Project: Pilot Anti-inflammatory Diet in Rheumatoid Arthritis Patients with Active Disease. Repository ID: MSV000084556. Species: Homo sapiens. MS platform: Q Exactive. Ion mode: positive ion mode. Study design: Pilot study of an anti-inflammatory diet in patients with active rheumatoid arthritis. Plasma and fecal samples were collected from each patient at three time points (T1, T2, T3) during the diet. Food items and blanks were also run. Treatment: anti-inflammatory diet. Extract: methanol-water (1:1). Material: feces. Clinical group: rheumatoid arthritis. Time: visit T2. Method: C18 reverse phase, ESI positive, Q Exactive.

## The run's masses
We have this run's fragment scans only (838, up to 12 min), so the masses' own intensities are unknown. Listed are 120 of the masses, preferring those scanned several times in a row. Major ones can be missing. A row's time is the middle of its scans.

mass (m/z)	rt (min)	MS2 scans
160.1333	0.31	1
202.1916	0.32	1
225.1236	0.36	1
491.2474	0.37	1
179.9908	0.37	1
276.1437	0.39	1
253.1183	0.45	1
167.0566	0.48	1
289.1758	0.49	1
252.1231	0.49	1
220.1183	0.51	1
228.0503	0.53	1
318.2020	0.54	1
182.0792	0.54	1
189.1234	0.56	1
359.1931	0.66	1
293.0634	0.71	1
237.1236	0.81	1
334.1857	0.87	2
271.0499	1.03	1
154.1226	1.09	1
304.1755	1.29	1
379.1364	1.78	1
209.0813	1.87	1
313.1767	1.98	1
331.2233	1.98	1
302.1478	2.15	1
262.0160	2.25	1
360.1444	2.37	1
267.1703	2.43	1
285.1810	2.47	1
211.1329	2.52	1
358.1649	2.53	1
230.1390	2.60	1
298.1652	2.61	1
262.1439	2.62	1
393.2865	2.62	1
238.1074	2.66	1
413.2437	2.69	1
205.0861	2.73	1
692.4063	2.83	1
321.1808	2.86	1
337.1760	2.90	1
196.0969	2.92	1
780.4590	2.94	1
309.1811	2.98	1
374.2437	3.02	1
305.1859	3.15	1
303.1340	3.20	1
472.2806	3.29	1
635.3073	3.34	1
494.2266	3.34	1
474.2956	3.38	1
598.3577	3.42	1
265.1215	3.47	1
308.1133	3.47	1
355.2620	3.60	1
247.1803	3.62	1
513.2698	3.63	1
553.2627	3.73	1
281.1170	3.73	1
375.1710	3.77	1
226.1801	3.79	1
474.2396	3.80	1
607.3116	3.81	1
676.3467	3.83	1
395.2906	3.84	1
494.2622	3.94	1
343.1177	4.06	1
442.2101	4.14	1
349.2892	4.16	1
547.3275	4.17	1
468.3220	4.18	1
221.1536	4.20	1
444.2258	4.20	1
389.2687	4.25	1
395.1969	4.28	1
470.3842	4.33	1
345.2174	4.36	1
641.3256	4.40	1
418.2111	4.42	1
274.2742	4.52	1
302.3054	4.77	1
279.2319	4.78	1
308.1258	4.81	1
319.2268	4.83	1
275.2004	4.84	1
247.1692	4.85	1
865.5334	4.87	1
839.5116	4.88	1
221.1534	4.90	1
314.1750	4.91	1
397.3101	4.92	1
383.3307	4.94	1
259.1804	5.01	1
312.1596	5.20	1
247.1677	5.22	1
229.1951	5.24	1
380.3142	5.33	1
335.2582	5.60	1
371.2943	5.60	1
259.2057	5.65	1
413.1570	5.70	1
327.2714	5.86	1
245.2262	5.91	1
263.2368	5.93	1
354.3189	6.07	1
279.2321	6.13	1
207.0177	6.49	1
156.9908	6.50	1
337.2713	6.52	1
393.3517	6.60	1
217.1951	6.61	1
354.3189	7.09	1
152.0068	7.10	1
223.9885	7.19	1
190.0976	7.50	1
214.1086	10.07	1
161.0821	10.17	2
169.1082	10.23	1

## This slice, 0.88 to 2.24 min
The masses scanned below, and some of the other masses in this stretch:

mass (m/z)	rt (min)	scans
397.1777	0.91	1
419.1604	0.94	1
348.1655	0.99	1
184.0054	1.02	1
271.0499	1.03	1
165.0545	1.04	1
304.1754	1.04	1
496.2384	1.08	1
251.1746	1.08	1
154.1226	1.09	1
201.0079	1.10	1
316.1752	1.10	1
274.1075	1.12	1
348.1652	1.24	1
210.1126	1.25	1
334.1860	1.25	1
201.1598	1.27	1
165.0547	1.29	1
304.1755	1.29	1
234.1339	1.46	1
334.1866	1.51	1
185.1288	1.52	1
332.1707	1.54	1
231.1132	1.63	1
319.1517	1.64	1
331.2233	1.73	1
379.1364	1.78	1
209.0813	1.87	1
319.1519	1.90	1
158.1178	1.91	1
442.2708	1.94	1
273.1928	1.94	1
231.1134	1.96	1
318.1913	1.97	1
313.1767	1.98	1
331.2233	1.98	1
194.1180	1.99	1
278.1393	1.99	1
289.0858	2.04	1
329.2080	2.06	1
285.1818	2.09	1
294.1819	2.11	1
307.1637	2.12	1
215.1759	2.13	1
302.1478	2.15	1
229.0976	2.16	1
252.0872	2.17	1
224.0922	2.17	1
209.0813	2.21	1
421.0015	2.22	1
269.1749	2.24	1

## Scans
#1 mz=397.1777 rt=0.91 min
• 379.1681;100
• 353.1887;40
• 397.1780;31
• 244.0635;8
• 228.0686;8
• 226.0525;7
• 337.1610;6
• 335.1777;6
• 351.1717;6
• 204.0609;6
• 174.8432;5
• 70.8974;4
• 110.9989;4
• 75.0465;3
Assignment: Losses from the precursor: H2O to 379.1681, CO2 to 353.1887.

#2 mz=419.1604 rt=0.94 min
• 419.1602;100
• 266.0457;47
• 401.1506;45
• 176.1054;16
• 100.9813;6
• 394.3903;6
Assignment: Ion formula probably C24H23N2O5+.

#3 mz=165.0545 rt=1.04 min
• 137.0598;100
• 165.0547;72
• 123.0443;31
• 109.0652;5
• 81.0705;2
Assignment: Fragment formulas: 137.0598 C8H9O2+, 123.0443 C7H7O2+. Composition C9H9O3+; not identified further.

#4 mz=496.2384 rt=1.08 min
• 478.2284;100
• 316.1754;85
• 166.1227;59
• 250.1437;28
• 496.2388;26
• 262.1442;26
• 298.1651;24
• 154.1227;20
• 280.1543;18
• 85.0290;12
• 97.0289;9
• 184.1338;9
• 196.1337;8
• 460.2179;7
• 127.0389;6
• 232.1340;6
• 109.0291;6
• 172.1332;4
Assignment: Assigned product ions: 478.2284 C21H36NO11+, 316.1754 C15H26NO6+, 298.1651 C15H24NO5+, 262.1442 C15H20NO3+, 250.1437 C14H20NO3+, 166.1227 C10H16NO+. C21H38NO12+; most likely C21H37NO12 as [M+H]+. No structure assigned.

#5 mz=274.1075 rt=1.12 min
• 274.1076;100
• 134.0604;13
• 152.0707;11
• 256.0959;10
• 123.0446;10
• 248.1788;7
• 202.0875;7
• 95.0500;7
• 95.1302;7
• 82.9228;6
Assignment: Assigned product ions: 152.0707 C8H10NO2+, 134.0604 C8H8NO+, 123.0446 C7H7O2+. C15H16NO4+; most likely C15H15NO4 as [M+H]+. No structure assigned.

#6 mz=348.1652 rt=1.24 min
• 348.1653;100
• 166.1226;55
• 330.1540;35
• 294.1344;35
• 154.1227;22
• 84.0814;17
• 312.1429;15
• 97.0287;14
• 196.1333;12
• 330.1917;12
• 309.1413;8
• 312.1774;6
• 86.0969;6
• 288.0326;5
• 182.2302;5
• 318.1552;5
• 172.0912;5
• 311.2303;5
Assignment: Composition C15H26NO8+; not identified further.
Structure candidates for C15H25NO8 [M+H]+, most likely first: O=C(O)CC1(CNC(=O)C2OC(O)C(O)C(O)C2O)CCCCC1 (in silico) (16%); not listed (84%)

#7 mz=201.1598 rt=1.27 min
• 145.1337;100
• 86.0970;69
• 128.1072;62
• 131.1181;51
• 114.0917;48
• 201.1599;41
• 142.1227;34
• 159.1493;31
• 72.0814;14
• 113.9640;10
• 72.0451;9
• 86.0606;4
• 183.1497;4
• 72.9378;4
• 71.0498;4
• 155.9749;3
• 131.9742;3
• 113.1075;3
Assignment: C10H21N2O2+; most likely C10H20N2O2 as [M+H]+. No structure assigned.
Structure candidates for C10H20N2O2 [M+H]+, most likely first: CCC(=O)NCCCCCNC(C)=O (in silico) (12%); not listed (88%)

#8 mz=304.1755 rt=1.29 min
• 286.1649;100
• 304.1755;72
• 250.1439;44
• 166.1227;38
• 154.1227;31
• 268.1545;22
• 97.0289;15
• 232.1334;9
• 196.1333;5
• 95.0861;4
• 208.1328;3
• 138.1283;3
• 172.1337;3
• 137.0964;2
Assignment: Assigned product ions: 286.1649 C14H24NO5+, 250.1439 C14H20NO3+, 166.1227 C10H16NO+. C14H26NO6+; most likely C14H25NO6 as [M+H]+. No structure assigned.
Structure candidates for C14H25NO6 [M+H]+, most likely first: O=C(O)CC1(CNCC2(O)OCC(O)C2O)CCCCC1 (in silico) (14%); CC(C)CC1CC(=O)N(CC2(O)OCC(O)C(O)C2O)C1 (3%); not listed (83%)

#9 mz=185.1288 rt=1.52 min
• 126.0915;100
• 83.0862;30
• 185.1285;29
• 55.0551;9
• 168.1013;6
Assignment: Fragment formulas: 126.0915 C7H12NO+, 83.0862 C6H11+. C9H17N2O2+; most likely C9H16N2O2 as [M+H]+. No structure assigned.

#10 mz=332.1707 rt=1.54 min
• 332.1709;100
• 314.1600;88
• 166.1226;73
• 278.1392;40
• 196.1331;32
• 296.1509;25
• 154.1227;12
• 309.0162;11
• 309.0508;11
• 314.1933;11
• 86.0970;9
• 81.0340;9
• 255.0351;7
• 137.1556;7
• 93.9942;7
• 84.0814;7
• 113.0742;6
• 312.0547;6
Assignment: Ion formula probably C15H26NO7+.

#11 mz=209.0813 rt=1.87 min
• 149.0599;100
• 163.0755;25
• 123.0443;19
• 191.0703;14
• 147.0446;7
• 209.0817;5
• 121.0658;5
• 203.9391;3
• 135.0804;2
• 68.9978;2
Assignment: Composition C11H13O4+; not identified further.

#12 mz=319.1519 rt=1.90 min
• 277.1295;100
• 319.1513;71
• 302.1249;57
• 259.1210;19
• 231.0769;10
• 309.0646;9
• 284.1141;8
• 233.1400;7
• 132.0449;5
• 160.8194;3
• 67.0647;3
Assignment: Ion formula probably C14H19N6O3+.

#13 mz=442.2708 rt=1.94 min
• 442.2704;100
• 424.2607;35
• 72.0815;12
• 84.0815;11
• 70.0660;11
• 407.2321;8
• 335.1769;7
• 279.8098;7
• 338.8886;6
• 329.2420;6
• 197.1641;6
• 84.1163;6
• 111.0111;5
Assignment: Losses from the precursor: H2O to 424.2607. Fragments with one fitting formula: 84.0815 C5H10N+, 72.0815 C4H10N+.

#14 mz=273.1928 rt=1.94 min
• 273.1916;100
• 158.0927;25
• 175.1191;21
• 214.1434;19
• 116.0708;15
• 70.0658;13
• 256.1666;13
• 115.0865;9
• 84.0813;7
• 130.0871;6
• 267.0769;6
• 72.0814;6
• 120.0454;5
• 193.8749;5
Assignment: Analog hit: a known compound | CCCCCCCCCCC(=O)NC(Cc1c[nH]cn1)C(=O)O | [M+NH4]+ | delta -68.0626 | -C5H8. (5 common, 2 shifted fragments) Likely C12H21N3O3, observed as [M+NH4]+. The formula is firmer than the structure.

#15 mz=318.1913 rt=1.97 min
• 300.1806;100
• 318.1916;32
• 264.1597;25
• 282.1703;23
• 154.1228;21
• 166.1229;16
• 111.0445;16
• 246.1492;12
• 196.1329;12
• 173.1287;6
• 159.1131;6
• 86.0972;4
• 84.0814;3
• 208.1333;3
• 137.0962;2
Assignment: Fragment formulas: 300.1806 C15H26NO5+, 282.1703 C15H24NO4+, 264.1597 C15H22NO3+. C15H28NO6+; most likely C15H27NO6 as [M+H]+. No structure assigned.

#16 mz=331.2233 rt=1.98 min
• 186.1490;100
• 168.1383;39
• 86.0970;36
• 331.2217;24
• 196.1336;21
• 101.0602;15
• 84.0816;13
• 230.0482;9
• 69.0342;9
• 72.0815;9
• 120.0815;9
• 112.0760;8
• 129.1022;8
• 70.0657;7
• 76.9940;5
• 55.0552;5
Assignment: Assigned ions: 186.1490 C10H20NO2+, 168.1383 C10H18NO+, 86.0970 C5H12N+. C16H31N2O5+; most likely C16H30N2O5 as [M+H]+. No structure assigned. Likely class: Carboxylic acids and derivatives.

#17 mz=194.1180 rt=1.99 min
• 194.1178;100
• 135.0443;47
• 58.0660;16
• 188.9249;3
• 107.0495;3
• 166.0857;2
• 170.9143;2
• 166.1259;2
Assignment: Fragment formulas: 135.0443 C8H7O2+, 58.0660 C3H8N+. [M]+ of C11H16NO2; a weak lead is (4-carboxyphenyl)methyl-trimethylazanium, C[N+](C)(C)Cc1ccc(C(=O)O)cc1 or something close to it.
Structure candidates for C11H16NO2 [M]+, most likely first: (4-carboxyphenyl)methyl-trimethylazanium, C[N+](C)(C)Cc1ccc(C(=O)O)cc1 (35%); (3-carboxyphenyl)methyl-trimethylazanium, C[N+](C)(C)Cc1cccc(C(=O)O)c1 (6%); not listed (59%)

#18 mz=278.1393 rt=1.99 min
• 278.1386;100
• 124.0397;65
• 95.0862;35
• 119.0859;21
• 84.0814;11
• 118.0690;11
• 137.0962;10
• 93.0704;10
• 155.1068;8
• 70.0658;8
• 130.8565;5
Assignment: Fragments: 124.0397 C6H6NO2+, 95.0862 C7H11+. Composition C15H20NO4+; not identified further.

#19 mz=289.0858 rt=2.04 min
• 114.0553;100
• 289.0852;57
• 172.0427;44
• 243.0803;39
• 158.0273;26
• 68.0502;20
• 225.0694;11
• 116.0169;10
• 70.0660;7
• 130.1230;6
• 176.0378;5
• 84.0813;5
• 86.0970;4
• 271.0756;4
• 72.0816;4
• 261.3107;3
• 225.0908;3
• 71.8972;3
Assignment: Composition C11H17N2O5S+; not identified further.

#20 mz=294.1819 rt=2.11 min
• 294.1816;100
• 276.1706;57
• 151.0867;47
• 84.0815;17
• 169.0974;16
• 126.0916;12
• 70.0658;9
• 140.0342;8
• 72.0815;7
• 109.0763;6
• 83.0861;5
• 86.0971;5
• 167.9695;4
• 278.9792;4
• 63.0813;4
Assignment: Ranked ion formulas (unconfirmed): C15H24N3O3+ 0.76. Top candidate: [M+H]+ of C15H23N3O3. Fragments with one fitting formula: 169.0974 C8H13N2O2+, 151.0867 C8H11N2O+, 126.0916 C7H12NO+, 84.0815 C5H10N+, 70.0658 C4H8N+.

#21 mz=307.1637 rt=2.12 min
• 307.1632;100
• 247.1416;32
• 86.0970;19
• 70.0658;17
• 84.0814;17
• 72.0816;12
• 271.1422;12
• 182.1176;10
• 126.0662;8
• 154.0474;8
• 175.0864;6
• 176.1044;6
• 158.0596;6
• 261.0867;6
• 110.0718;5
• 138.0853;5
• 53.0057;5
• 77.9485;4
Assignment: Composition C14H24N2NaO4+; not identified further. Another ion of the same compound would help confirm this.

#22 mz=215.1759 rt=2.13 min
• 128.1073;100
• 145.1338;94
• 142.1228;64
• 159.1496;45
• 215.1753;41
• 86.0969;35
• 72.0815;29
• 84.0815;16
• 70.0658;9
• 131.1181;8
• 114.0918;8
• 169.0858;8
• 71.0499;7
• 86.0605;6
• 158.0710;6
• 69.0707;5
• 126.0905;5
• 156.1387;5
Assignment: Fragment formulas: 145.1338 C7H17N2O+, 128.1073 C7H14NO+. Level 3: related to the [M+H]+ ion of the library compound, CCC(=O)NCCCCCNC(C)=O, with +CH2 (+14.0157 Da). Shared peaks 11, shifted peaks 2. So [M+H]+ of C11H22N2O2. Suggests one more CH2 (methylated form or homolog). The link is tentative.

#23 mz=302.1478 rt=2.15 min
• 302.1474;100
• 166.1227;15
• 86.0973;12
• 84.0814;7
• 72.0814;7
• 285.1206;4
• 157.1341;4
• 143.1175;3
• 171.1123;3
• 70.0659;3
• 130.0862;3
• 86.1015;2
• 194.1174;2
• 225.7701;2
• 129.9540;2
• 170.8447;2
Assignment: Fragments with one fitting formula: 166.1227 C10H16NO+, 157.1341 C8H17N2O+, 130.0862 C6H12NO2+, 84.0814 C5H10N+, 72.0814 C4H10N+.

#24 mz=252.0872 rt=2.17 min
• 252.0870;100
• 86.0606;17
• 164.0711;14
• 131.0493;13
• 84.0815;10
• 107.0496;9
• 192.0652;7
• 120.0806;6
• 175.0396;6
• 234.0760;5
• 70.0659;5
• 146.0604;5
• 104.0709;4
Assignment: Ion formula probably C12H14NO5+.

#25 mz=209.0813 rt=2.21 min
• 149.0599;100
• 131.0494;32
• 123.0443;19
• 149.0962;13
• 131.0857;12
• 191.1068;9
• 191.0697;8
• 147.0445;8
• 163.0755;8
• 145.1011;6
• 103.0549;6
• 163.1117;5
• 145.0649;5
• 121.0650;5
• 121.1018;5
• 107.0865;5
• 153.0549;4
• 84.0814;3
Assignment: Fragment formulas: 149.0599 C9H9O2+, 131.0857 C10H11+, 131.0494 C9H7O+, 123.0443 C7H7O2+. Composition C11H13O4+; not identified further.

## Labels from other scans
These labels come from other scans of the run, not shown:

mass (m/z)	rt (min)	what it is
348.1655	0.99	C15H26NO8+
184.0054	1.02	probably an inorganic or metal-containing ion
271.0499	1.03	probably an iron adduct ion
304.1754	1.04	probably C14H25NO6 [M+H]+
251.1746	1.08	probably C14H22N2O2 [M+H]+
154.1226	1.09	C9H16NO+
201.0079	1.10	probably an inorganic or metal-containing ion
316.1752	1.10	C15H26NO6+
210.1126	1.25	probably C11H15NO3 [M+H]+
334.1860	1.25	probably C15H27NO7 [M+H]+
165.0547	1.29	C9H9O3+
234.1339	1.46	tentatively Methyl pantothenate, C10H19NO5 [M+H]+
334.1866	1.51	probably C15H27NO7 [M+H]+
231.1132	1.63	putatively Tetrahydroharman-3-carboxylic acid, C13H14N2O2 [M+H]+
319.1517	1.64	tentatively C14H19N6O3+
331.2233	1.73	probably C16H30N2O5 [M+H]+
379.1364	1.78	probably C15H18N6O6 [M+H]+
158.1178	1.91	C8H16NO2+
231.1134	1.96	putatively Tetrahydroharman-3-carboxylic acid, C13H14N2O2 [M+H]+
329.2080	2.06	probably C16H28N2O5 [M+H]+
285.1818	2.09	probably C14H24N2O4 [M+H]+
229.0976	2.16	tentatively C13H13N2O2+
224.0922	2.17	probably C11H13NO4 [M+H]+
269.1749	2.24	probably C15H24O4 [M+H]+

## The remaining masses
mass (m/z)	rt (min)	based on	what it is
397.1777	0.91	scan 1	unassigned
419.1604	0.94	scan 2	tentatively C24H23N2O5+
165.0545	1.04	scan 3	C9H9O3+
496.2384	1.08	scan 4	probably C21H37NO12 [M+H]+
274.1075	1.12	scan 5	probably C15H15NO4 [M+H]+
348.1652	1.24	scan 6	C15H26NO8+
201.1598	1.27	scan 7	probably C10H20N2O2 [M+H]+
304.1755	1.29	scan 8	probably C14H25NO6 [M+H]+
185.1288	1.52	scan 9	probably C9H16N2O2 [M+H]+
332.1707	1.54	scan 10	tentatively C15H26NO7+
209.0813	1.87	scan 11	C11H13O4+
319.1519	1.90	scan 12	tentatively C14H19N6O3+
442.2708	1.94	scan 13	unassigned
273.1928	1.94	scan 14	probably C12H21N3O3 [M+NH4]+
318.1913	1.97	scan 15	probably C15H27NO6 [M+H]+
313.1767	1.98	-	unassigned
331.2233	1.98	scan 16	probably C16H30N2O5 [M+H]+
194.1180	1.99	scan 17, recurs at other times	tentatively (4-carboxyphenyl)methyl-trimethylazanium or an isomer, C11H16NO2 [M]+, usually a lab contaminant (perhaps background, or a peak's tail)
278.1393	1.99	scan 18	C15H20NO4+
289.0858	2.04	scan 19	C11H17N2O5S+
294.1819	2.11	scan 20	unassigned
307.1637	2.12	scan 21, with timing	probably [M+Na]+ of the molecule that gives 285.1818 (C14H24N2O4)
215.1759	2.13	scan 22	probably C11H22N2O2 [M+H]+
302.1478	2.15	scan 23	unassigned
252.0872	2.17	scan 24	tentatively C12H14NO5+
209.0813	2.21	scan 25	C11H13O4+
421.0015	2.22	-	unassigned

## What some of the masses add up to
- At 2.09 min, 2 masses probably come from one molecule, C14H24N2O4: 285.1818 [M+H]+ and 307.1637 [M+Na]+.